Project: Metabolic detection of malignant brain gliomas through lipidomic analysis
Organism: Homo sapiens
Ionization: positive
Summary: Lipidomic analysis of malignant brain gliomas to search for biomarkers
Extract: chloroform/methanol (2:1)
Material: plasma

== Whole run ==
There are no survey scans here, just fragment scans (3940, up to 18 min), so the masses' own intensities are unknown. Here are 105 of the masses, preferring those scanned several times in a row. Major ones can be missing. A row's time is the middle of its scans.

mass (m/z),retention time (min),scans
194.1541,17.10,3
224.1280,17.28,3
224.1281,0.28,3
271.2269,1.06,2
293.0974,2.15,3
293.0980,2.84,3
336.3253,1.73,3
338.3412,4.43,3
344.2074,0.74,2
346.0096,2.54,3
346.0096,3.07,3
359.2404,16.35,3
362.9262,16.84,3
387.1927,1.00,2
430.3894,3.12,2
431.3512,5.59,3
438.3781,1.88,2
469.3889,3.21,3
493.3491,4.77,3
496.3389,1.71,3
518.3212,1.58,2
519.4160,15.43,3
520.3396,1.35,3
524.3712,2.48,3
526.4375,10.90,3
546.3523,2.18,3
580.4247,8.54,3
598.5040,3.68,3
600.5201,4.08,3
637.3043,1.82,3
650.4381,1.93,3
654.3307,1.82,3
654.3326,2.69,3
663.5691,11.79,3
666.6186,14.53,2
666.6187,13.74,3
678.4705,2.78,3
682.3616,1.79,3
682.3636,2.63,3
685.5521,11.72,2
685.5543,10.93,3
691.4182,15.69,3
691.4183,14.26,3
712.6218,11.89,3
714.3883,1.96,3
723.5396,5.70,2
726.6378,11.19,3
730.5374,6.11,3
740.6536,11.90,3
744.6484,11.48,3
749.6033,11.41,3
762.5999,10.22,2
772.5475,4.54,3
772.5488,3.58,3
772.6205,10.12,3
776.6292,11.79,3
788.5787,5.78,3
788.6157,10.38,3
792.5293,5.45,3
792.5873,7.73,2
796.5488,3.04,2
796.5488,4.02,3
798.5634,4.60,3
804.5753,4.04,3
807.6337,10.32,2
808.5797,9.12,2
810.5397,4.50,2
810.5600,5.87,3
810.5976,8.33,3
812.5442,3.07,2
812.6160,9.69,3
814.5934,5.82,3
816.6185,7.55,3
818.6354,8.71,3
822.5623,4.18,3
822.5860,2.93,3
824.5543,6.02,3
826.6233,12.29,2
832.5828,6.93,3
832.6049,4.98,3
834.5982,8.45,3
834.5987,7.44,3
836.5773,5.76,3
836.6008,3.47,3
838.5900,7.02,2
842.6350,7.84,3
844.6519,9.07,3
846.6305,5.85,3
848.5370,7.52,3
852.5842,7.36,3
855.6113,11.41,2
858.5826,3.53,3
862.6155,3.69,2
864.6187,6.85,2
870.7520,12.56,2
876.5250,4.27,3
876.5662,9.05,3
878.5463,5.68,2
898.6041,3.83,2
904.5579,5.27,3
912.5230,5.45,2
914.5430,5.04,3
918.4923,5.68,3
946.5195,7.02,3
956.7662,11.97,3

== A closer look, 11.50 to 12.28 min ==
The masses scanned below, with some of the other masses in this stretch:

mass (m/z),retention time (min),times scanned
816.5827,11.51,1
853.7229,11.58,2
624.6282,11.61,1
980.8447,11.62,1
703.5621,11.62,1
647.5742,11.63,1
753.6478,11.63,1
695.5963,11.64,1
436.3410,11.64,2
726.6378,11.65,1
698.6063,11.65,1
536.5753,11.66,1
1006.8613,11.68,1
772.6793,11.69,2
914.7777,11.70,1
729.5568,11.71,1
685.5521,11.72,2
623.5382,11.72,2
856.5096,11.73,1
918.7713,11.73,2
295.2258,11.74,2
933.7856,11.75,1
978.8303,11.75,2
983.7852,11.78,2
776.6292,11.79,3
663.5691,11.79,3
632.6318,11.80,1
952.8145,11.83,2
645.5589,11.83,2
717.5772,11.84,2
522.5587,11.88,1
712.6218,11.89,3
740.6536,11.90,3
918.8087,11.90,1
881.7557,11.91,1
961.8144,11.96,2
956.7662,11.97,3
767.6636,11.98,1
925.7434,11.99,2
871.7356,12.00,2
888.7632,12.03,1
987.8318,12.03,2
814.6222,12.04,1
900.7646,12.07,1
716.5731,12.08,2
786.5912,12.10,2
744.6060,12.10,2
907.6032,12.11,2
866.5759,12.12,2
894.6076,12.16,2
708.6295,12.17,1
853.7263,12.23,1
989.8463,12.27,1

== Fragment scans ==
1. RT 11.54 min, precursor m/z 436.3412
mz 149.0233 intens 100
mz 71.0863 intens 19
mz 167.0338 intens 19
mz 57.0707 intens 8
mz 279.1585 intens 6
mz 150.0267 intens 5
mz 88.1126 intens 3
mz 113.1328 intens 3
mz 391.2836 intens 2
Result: C26H46NO4+; most likely C26H42O4 as [M+NH4]+. No structure assigned. (p = 0.92).
Peaks: 279.1585 C16H23O4+ | 167.0338 C8H7O4+ | 149.0233 C8H5O3+ | 71.0863 C5H11+ | 57.0707 C4H9+
Chance of each structure for C26H42O4 [M+NH4]+: Dinonyl phthalate, CCCCCCCCCOC(=O)c1ccccc1C(=O)OCCCCCCCCC (11%) | Octyl decyl phthalate, CCCCCCCCCCOC(=O)c1ccccc1C(=O)OCCCCCCCC (5%) | 1-O-heptyl 2-O-undecyl benzene-1,2-dicarboxylate, CCCCCCCCCCCOC(=O)c1ccccc1C(=O)OCCCCCCC (4%) | bis(2-ethylheptyl) benzene-1,2-dicarboxylate, CCCCCC(CC)COC(=O)c1ccccc1C(=O)OCC(CC)CCCCC (3%) | none of these (77%)

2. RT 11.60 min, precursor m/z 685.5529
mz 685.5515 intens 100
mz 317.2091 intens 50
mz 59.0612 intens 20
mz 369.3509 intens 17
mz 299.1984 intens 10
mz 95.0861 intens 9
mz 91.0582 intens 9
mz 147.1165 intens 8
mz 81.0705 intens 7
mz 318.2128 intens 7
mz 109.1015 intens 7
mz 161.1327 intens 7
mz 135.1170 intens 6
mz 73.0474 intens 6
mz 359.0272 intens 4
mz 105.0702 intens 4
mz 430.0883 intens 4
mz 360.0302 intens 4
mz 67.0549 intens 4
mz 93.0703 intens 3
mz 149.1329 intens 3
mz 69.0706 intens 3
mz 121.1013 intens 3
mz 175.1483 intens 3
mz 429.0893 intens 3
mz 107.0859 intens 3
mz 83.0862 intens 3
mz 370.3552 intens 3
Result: C45H74NaO3+; most likely C45H74O3 as [M+Na]+. No structure assigned. This ion alone may not settle the call. (p = 0.73).
Peaks: 685.5515 C45H74NaO3+ precursor | 317.2091 C18H30NaO3+ | 299.1984 C18H28NaO2+ | 175.1483 C13H19+ | 161.1327 C12H17+ | 149.1329 C11H17+ | 147.1165 C11H15+ | 135.1170 C10H15+ | 121.1013 C9H13+ | 109.1015 C8H13+ | 107.0859 C8H11+ | 105.0702 C8H9+ | 95.0861 C7H11+ | 93.0703 C7H9+ | 83.0862 C6H11+ | 81.0705 C6H9+ | 69.0706 C5H9+ | 67.0549 C5H7+

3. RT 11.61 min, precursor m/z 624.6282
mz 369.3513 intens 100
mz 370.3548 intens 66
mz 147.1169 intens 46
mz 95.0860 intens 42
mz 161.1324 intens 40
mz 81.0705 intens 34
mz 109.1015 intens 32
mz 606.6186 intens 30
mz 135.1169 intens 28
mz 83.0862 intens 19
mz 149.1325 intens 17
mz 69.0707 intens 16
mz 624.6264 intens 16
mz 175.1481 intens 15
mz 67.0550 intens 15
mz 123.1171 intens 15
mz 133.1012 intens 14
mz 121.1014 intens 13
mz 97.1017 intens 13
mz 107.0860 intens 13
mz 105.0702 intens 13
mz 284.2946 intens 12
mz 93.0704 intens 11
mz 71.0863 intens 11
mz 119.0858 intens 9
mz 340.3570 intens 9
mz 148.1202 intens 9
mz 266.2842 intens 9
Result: The ion is C40H82NO3+. This scan alone may not settle the call. (p = 0.98).
Peaks: 624.6264 C40H82NO3+ precursor | 606.6186 C40H80NO2+ (loss of H2O) | 340.3570 C22H46NO+ | 284.2946 C18H38NO+ | 266.2842 C18H36N+ | 175.1481 C13H19+ | 161.1324 C12H17+ | 149.1325 C11H17+ | 147.1169 C11H15+ | 135.1169 C10H15+ | 133.1012 C10H13+ | 123.1171 C9H15+ | 121.1014 C9H13+ | 119.0858 C9H11+ | 109.1015 C8H13+ | 107.0860 C8H11+ | 105.0702 C8H9+ | 97.1017 C7H13+ | 95.0860 C7H11+ | 93.0704 C7H9+ | 83.0862 C6H11+ | 81.0705 C6H9+ | 71.0863 C5H11+ | 69.0707 C5H9+ | 67.0550 C5H7+

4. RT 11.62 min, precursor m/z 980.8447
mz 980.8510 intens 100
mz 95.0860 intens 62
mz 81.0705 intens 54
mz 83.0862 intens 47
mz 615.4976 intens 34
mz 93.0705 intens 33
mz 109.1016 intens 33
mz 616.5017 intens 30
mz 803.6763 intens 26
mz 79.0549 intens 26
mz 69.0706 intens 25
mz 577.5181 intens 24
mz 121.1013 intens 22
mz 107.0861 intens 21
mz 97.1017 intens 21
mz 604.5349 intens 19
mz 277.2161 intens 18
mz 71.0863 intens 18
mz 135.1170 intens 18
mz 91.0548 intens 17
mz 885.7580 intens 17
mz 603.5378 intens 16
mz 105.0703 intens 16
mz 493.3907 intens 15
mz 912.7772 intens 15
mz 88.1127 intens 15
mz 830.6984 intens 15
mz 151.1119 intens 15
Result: Small ions: 135.1170 C10H15+, 121.1013 C9H13+, 109.1016 C8H13+, 107.0861 C8H11+, 105.0703 C8H9+, 97.1017 C7H13+, 95.0860 C7H11+, 93.0705 C7H9+, 91.0548 C7H7+, 88.1127 C5H14N+, 83.0862 C6H11+, 81.0705 C6H9+, 79.0549 C6H7+, 71.0863 C5H11+, 69.0706 C5H9+. Formula: undetermined. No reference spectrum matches.

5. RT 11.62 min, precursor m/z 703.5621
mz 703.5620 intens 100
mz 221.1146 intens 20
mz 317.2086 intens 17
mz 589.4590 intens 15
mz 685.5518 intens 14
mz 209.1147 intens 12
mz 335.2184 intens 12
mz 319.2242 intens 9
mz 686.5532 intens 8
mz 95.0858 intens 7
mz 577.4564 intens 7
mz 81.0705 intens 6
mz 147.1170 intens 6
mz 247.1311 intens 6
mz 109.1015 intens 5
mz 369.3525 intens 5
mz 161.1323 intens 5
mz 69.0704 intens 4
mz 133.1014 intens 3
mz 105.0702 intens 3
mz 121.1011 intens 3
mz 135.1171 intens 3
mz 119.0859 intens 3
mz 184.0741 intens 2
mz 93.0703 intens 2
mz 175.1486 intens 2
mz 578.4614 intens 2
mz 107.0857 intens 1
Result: Likely the lipid CE 18:2;O2 (C45H76O4, [M+Na]+). This scan alone may not settle the call. (p = 0.72).
Peaks: 703.5620 C45H76NaO4+ precursor | 685.5518 C45H74NaO3+ (loss of H2O) | 589.4590 C38H62NaO3+ | 335.2184 C18H32NaO4+ | 319.2242 C18H32NaO3+ | 317.2086 C18H30NaO3+ | 247.1311 C13H20NaO3+ | 221.1146 C11H18NaO3+ | 209.1147 C10H18NaO3+ | 175.1486 C13H19+ | 161.1323 C12H17+ | 147.1170 C11H15+ | 135.1171 C10H15+ | 133.1014 C10H13+ | 121.1011 C9H13+ | 119.0859 C9H11+ | 109.1015 C8H13+ | 107.0857 C8H11+ | 105.0702 C8H9+ | 95.0858 C7H11+ | 93.0703 C7H9+ | 81.0705 C6H9+ | 69.0704 C5H9+

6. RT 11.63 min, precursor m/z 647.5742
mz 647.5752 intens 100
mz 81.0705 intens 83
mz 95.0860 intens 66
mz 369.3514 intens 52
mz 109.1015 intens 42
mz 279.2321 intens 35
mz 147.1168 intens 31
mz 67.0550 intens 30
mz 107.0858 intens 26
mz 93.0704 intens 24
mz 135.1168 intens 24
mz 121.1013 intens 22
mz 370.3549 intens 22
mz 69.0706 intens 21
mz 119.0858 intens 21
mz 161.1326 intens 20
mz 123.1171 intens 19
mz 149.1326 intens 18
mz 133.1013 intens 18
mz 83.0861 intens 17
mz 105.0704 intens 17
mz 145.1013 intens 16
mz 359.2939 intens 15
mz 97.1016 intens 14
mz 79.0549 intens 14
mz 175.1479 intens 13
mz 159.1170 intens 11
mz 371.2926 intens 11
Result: A weak lead: CE 18:3, C45H74O2, [M+H]+. (p = 0.58).
Peaks: 647.5752 C45H75O2+ precursor | 369.3514 C27H45+ | 359.2939 C24H39O2+ | 279.2321 C18H31O2+ | 175.1479 C13H19+ | 161.1326 C12H17+ | 159.1170 C12H15+ | 149.1326 C11H17+ | 147.1168 C11H15+ | 145.1013 C11H13+ | 135.1168 C10H15+ | 133.1013 C10H13+ | 123.1171 C9H15+ | 121.1013 C9H13+ | 119.0858 C9H11+ | 109.1015 C8H13+ | 107.0858 C8H11+ | 105.0704 C8H9+ | 97.1016 C7H13+ | 95.0860 C7H11+ | 93.0704 C7H9+ | 83.0861 C6H11+ | 81.0705 C6H9+ | 79.0549 C6H7+ | 69.0706 C5H9+ | 67.0550 C5H7+

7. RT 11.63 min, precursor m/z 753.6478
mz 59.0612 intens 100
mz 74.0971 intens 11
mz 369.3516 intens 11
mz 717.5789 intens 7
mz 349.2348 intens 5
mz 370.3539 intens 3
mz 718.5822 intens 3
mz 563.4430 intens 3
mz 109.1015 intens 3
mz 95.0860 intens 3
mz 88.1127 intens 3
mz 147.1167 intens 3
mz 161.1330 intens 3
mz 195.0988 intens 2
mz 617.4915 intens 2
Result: Tentative composition C48H85N2O4+. This ion alone may not settle the call. (p = 0.54).
Peaks: 369.3516 C27H45+ | 74.0971 C4H12N+ | 59.0612 C2H7N2+

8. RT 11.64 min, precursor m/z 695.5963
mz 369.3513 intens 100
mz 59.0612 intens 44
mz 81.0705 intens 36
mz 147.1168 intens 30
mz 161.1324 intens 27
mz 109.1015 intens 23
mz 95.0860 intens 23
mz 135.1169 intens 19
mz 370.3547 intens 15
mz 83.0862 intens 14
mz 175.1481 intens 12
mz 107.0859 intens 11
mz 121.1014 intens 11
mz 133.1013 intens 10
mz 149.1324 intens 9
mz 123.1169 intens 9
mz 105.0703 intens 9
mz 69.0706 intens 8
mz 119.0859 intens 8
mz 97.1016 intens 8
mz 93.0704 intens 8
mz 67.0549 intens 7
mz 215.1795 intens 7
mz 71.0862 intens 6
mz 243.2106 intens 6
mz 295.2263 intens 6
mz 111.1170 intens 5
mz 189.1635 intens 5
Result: Tentative composition C46H79O4+. (p = 0.86).
Peaks: 369.3513 C27H45+ | 295.2263 C18H31O3+ | 243.2106 C18H27+ | 215.1795 C16H23+ | 189.1635 C14H21+ | 175.1481 C13H19+ | 161.1324 C12H17+ | 149.1324 C11H17+ | 147.1168 C11H15+ | 135.1169 C10H15+ | 133.1013 C10H13+ | 123.1169 C9H15+ | 121.1014 C9H13+ | 119.0859 C9H11+ | 111.1170 C8H15+ | 109.1015 C8H13+ | 107.0859 C8H11+ | 105.0703 C8H9+ | 97.1016 C7H13+ | 95.0860 C7H11+ | 93.0704 C7H9+ | 83.0862 C6H11+ | 81.0705 C6H9+ | 71.0862 C5H11+ | 69.0706 C5H9+ | 67.0549 C5H7+

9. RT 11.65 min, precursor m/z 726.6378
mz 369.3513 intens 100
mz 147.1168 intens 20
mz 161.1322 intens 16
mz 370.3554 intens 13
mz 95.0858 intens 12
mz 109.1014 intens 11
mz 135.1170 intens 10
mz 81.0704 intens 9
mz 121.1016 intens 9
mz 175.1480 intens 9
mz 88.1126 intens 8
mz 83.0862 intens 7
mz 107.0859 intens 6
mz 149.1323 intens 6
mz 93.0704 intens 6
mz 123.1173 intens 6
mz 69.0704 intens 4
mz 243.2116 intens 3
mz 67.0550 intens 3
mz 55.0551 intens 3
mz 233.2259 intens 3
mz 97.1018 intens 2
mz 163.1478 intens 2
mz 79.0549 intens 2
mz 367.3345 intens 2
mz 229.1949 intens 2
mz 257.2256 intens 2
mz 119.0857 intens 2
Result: C47H84NO4+; most likely C47H80O4 as [M+NH4]+. No structure assigned. (p = 0.91).
Peaks: 369.3513 C27H45+ | 175.1480 C13H19+ | 161.1322 C12H17+ | 149.1323 C11H17+ | 147.1168 C11H15+ | 135.1170 C10H15+ | 123.1173 C9H15+ | 121.1016 C9H13+ | 109.1014 C8H13+ | 107.0859 C8H11+ | 95.0858 C7H11+ | 93.0704 C7H9+ | 83.0862 C6H11+ | 81.0704 C6H9+ | 69.0704 C5H9+

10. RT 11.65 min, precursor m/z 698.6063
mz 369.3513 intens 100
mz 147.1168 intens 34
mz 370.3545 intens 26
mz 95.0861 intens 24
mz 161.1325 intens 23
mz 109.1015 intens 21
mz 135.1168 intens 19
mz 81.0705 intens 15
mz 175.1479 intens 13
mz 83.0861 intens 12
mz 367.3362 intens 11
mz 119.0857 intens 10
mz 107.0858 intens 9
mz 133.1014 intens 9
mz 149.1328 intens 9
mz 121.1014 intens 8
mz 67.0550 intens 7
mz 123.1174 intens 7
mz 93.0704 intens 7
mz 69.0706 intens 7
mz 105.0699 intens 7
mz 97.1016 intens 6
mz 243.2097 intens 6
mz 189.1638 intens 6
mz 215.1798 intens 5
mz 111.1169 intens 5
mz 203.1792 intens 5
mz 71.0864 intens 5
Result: Comes out with scan 5, and together they fit one molecule, C45H76O4, as [M+Na]+ there and [M+NH4]+ here. Likely the lipid CE 18:2;O2 (C45H76O4, [M+NH4]+). (p = 0.71).
Peaks: 369.3513 C27H45+ | 367.3362 C27H43+ | 215.1798 C16H23+ | 203.1792 C15H23+ | 189.1638 C14H21+ | 175.1479 C13H19+ | 161.1325 C12H17+ | 149.1328 C11H17+ | 147.1168 C11H15+ | 135.1168 C10H15+ | 133.1014 C10H13+ | 123.1174 C9H15+ | 121.1014 C9H13+ | 119.0857 C9H11+ | 111.1169 C8H15+ | 109.1015 C8H13+ | 107.0858 C8H11+ | 105.0699 C8H9+ | 97.1016 C7H13+ | 95.0861 C7H11+ | 93.0704 C7H9+ | 83.0861 C6H11+ | 81.0705 C6H9+ | 71.0864 C5H11+ | 69.0706 C5H9+ | 67.0550 C5H7+

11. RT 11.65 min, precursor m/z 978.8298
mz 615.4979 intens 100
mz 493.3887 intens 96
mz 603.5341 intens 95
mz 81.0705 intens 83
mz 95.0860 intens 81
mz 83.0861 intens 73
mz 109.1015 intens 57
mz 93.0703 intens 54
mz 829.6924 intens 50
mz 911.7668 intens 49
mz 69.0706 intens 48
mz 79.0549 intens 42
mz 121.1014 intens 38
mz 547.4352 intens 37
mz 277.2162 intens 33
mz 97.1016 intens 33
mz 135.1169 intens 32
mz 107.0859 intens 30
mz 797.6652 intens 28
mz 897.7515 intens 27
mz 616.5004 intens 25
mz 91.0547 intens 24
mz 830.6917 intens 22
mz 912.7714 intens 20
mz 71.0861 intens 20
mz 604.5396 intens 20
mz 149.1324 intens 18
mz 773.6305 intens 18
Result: Small ions: 149.1324 C11H17+, 135.1169 C10H15+, 121.1014 C9H13+, 109.1015 C8H13+, 107.0859 C8H11+, 97.1016 C7H13+, 95.0860 C7H11+, 93.0703 C7H9+, 91.0547 C7H7+, 83.0861 C6H11+, 81.0705 C6H9+, 79.0549 C6H7+, 71.0861 C5H11+, 69.0706 C5H9+. Formula: undetermined. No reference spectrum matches.

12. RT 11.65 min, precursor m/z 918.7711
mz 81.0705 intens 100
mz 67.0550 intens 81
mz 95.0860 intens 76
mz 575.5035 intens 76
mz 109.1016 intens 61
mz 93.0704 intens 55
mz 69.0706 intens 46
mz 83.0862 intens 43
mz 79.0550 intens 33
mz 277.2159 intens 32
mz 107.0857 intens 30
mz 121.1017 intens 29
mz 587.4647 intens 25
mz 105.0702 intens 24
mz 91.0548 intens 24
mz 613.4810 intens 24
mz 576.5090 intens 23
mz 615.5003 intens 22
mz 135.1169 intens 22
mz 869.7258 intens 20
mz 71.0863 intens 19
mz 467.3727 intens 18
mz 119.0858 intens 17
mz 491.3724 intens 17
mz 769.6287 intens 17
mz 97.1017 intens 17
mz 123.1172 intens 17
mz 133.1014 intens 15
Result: Tentative composition C56H104NO8+.
Peaks: 869.7258 C55H97O7+ | 615.5003 C39H67O5+ | 575.5035 C37H67O4+ | 491.3724 C30H51O5+ | 467.3727 C28H51O5+ | 277.2159 C18H29O2+ | 135.1169 C10H15+ | 133.1014 C10H13+ | 123.1172 C9H15+ | 121.1017 C9H13+ | 119.0858 C9H11+ | 109.1016 C8H13+ | 107.0857 C8H11+ | 105.0702 C8H9+ | 97.1017 C7H13+ | 95.0860 C7H11+ | 93.0704 C7H9+ | 91.0548 C7H7+ | 83.0862 C6H11+ | 81.0705 C6H9+ | 79.0550 C6H7+ | 71.0863 C5H11+ | 69.0706 C5H9+ | 67.0550 C5H7+

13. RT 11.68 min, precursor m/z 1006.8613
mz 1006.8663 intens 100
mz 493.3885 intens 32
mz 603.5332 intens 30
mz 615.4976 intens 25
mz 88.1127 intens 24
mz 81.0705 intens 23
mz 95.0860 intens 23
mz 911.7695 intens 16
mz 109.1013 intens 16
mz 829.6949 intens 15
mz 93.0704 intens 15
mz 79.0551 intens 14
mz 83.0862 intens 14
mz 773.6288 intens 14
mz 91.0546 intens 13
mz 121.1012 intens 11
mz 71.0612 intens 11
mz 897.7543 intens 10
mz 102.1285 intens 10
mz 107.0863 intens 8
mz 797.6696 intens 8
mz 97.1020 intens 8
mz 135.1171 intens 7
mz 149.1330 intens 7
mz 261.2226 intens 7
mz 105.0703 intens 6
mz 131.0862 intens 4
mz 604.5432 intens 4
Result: Small ions: 149.1330 C11H17+, 135.1171 C10H15+, 131.0862 C10H11+, 121.1012 C9H13+, 109.1013 C8H13+, 107.0863 C8H11+, 105.0703 C8H9+, 102.1285 C6H16N+, 97.1020 C7H13+, 95.0860 C7H11+, 93.0704 C7H9+, 91.0546 C7H7+, 88.1127 C5H14N+, 83.0862 C6H11+, 81.0705 C6H9+, 79.0551 C6H7+, 71.0612 C3H7N2+. Formula: undetermined. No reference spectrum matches.

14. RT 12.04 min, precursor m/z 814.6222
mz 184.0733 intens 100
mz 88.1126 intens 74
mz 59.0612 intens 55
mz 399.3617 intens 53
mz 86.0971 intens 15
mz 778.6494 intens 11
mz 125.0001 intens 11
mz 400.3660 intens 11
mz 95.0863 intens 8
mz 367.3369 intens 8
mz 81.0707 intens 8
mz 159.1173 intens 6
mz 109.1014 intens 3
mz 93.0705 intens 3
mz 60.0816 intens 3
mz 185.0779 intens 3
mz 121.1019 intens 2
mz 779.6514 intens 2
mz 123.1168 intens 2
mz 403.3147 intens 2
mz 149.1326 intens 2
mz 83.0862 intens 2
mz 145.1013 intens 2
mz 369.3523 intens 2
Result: Neutral losses: HCl to 778.6494. Small ions: 159.1173 C12H15+, 95.0863 C7H11+, 88.1126 C5H14N+, 86.0971 C5H12N+, 81.0707 C6H9+, 59.0612 C2H7N2+. Formula: undetermined. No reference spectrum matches.

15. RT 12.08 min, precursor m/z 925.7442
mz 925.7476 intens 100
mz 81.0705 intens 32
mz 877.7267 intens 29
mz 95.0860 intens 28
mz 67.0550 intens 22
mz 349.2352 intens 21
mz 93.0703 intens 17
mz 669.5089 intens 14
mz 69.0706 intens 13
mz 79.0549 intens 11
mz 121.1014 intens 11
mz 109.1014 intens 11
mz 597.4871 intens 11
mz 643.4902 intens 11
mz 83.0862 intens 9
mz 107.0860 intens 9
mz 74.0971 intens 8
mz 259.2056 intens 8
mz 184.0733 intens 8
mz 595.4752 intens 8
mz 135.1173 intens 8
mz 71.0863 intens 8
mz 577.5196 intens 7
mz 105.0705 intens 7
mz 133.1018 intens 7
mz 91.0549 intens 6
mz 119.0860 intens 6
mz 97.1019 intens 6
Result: Small ions: 135.1173 C10H15+, 133.1018 C10H13+, 121.1014 C9H13+, 119.0860 C9H11+, 109.1014 C8H13+, 107.0860 C8H11+, 105.0705 C8H9+, 97.1019 C7H13+, 95.0860 C7H11+, 93.0703 C7H9+, 91.0549 C7H7+, 83.0862 C6H11+, 81.0705 C6H9+, 79.0549 C6H7+, 74.0971 C4H12N+, 71.0863 C5H11+, 69.0706 C5H9+, 67.0550 C5H7+. Formula: undetermined. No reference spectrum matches.

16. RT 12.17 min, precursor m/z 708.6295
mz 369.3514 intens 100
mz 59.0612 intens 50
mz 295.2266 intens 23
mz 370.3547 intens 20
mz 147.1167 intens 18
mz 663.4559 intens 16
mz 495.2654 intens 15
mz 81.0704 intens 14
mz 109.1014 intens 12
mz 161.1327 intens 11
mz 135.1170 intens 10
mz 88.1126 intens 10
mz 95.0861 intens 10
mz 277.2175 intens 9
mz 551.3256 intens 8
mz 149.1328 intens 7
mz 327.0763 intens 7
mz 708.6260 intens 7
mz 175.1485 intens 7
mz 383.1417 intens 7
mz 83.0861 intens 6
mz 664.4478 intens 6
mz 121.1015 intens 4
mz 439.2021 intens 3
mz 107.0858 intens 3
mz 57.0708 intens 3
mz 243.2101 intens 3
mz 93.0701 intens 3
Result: C47H82NO3+; most likely C47H78O3 as [M+NH4]+. No structure assigned. This scan alone may not settle the call. (p = 0.90).
Peaks: 708.6260 C47H82NO3+ precursor | 369.3514 C27H45+ | 295.2266 C18H31O3+ | 277.2175 C18H29O2+ | 175.1485 C13H19+ | 161.1327 C12H17+ | 149.1328 C11H17+ | 147.1167 C11H15+ | 135.1170 C10H15+ | 109.1014 C8H13+ | 95.0861 C7H11+ | 83.0861 C6H11+ | 81.0704 C6H9+

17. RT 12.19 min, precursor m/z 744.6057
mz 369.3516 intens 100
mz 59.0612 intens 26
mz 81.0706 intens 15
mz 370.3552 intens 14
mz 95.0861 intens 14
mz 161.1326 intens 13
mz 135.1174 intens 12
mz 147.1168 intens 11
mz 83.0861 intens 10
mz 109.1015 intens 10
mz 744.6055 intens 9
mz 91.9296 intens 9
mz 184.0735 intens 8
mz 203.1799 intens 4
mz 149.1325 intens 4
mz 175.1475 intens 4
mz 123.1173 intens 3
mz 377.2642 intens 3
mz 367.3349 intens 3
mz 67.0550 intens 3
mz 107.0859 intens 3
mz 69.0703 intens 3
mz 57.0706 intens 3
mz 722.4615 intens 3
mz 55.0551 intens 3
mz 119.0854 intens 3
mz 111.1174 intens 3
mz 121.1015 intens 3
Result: Small ions: 161.1326 C12H17+, 147.1168 C11H15+, 135.1174 C10H15+, 109.1015 C8H13+, 95.0861 C7H11+, 83.0861 C6H11+, 81.0706 C6H9+, 59.0612 C2H7N2+. Formula: undetermined. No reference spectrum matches.

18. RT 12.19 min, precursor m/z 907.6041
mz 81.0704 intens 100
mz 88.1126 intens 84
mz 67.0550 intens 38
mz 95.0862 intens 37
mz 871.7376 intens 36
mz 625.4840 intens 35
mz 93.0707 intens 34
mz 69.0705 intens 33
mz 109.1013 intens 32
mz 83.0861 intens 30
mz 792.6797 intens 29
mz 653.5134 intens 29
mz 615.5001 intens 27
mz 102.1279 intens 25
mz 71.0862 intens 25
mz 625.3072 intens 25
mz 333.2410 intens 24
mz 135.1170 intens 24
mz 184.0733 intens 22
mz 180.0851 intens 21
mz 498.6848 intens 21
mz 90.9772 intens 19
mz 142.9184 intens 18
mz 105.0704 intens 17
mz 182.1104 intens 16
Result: Small ions: 135.1170 C10H15+, 109.1013 C8H13+, 105.0704 C8H9+, 102.1279 C6H16N+, 95.0862 C7H11+, 93.0707 C7H9+, 88.1126 C5H14N+, 83.0861 C6H11+, 81.0704 C6H9+, 71.0862 C5H11+, 69.0705 C5H9+, 67.0550 C5H7+. Formula: undetermined. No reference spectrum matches.

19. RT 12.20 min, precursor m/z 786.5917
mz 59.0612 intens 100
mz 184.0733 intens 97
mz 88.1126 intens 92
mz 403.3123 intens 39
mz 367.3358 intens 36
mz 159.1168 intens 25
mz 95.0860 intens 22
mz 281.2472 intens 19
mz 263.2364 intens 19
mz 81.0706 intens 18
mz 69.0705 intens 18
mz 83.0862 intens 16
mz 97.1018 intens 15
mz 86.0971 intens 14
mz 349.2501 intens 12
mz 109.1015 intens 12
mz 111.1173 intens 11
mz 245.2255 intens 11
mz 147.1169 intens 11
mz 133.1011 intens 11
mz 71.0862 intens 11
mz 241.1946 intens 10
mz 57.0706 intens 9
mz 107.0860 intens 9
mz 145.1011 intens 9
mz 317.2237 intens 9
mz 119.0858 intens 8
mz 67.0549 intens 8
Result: Small ions: 159.1168 C12H15+, 147.1169 C11H15+, 145.1011 C11H13+, 133.1011 C10H13+, 119.0858 C9H11+, 111.1173 C8H15+, 109.1015 C8H13+, 107.0860 C8H11+, 97.1018 C7H13+, 95.0860 C7H11+, 88.1126 C5H14N+, 86.0971 C5H12N+, 83.0862 C6H11+, 81.0706 C6H9+, 71.0862 C5H11+, 69.0705 C5H9+, 67.0549 C5H7+, 59.0612 C2H7N2+, 57.0706 C4H9+. Formula: undetermined. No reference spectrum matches.

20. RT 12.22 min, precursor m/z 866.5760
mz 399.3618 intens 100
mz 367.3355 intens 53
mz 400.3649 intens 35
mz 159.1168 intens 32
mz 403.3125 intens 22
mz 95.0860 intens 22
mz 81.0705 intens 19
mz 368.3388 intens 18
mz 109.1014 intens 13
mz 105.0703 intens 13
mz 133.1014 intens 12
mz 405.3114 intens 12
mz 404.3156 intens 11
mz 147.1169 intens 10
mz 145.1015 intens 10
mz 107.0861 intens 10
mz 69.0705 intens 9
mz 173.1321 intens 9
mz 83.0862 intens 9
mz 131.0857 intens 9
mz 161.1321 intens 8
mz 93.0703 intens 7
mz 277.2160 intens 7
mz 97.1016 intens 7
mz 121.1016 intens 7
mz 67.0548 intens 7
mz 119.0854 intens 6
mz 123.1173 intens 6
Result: Small ions: 159.1168 C12H15+, 147.1169 C11H15+, 145.1015 C11H13+, 133.1014 C10H13+, 131.0857 C10H11+, 123.1173 C9H15+, 121.1016 C9H13+, 119.0854 C9H11+, 109.1014 C8H13+, 107.0861 C8H11+, 105.0703 C8H9+, 97.1016 C7H13+, 95.0860 C7H11+, 93.0703 C7H9+, 83.0862 C6H11+, 81.0705 C6H9+, 69.0705 C5H9+, 67.0548 C5H7+. Formula: undetermined. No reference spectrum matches.

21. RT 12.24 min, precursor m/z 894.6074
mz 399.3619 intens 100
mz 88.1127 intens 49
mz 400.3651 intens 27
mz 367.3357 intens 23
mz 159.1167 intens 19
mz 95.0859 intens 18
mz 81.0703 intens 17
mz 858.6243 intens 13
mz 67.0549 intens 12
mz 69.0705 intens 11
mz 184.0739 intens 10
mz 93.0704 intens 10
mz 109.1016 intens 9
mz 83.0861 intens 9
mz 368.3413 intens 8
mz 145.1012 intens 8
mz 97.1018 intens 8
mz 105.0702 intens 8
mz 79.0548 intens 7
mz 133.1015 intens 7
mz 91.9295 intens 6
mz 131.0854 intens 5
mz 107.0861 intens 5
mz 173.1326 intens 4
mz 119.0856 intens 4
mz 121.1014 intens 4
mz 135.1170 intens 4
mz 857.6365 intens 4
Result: Small ions: 159.1167 C12H15+, 145.1012 C11H13+, 133.1015 C10H13+, 109.1016 C8H13+, 105.0702 C8H9+, 97.1018 C7H13+, 95.0859 C7H11+, 93.0704 C7H9+, 88.1127 C5H14N+, 83.0861 C6H11+, 81.0703 C6H9+, 79.0548 C6H7+, 69.0705 C5H9+, 67.0549 C5H7+. Formula: undetermined. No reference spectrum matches.

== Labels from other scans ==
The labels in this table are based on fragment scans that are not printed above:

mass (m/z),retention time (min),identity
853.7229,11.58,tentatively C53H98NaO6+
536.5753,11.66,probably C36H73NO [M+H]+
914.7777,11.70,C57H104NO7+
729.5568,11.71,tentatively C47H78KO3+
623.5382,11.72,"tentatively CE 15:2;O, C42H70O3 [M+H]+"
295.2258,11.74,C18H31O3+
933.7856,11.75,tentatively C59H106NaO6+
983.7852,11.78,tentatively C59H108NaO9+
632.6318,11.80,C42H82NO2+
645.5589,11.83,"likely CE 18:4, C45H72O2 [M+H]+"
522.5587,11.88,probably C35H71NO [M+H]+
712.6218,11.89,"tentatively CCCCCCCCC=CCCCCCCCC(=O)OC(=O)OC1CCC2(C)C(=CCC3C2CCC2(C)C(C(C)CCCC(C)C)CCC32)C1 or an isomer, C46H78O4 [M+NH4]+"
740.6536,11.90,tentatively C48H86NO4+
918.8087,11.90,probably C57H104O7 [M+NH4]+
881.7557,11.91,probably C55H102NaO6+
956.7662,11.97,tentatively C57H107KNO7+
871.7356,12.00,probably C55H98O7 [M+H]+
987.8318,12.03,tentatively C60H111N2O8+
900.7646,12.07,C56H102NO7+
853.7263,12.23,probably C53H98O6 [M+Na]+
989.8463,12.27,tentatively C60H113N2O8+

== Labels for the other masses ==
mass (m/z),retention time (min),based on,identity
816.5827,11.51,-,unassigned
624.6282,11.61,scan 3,probably C40H82NO3+
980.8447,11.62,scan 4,unassigned
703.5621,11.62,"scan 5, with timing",probably [M+Na]+ of the molecule that gives 698.6063 (likely CE 18:2;O2)
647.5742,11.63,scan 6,"tentatively CE 18:3, C45H74O2 [M+H]+"
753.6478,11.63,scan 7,tentatively C48H85N2O4+
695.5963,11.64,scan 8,tentatively C46H79O4+
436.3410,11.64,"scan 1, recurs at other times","probably C26H42O4 [M+NH4]+ (perhaps background, or a peak's tail)"
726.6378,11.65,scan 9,probably C47H80O4 [M+NH4]+
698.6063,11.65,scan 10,"likely CE 18:2;O2, C45H76O4 [M+NH4]+"
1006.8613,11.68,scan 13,unassigned
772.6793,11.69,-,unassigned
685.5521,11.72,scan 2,probably C45H74O3 [M+Na]+
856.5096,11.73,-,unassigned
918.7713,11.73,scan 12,tentatively C56H104NO8+
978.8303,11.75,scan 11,unassigned
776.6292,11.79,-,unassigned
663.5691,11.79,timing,probably [M+H]+ of the molecule that gives 685.5521 (C45H74O3)
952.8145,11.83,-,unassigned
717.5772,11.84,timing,probably [M+Na]+ of the molecule that gives 712.6218 (C46H78O4)
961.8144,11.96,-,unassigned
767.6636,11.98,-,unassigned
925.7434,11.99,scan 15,unassigned
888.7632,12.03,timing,probably [M+NH4]+ of the molecule that gives 871.7356 (C55H98O7)
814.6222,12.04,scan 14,unassigned
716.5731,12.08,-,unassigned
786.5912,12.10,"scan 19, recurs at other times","unassigned (perhaps background, or a peak's tail)"
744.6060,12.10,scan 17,unassigned
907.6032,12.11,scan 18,unassigned
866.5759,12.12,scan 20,unassigned
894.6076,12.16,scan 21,unassigned
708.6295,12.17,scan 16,probably C47H78O3 [M+NH4]+

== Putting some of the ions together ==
- At 11.65 min, 2 masses probably come from one molecule, likely CE 18:2;O2 (C45H76O4): 698.6063 [M+NH4]+ and 703.5621 [M+Na]+.
- At 11.72 min, 2 masses probably come from one molecule, C45H74O3: 685.5521 [M+Na]+ and 663.5691 [M+H]+.
- At 11.89 min, 2 masses probably come from one molecule, tentatively CCCCCCCCC=CCCCCCCCC(=O)OC(=O)OC1CCC2(C)C(=CCC3C2CCC2(C)C(C(C)CCCC(C)C)CCC32)C1 or an isomer (C46H78O4): 712.6218 [M+NH4]+ and 717.5772 [M+Na]+.
- At 12.00 min, 2 masses probably come from one molecule, C55H98O7: 871.7356 [M+H]+ and 888.7632 [M+NH4]+.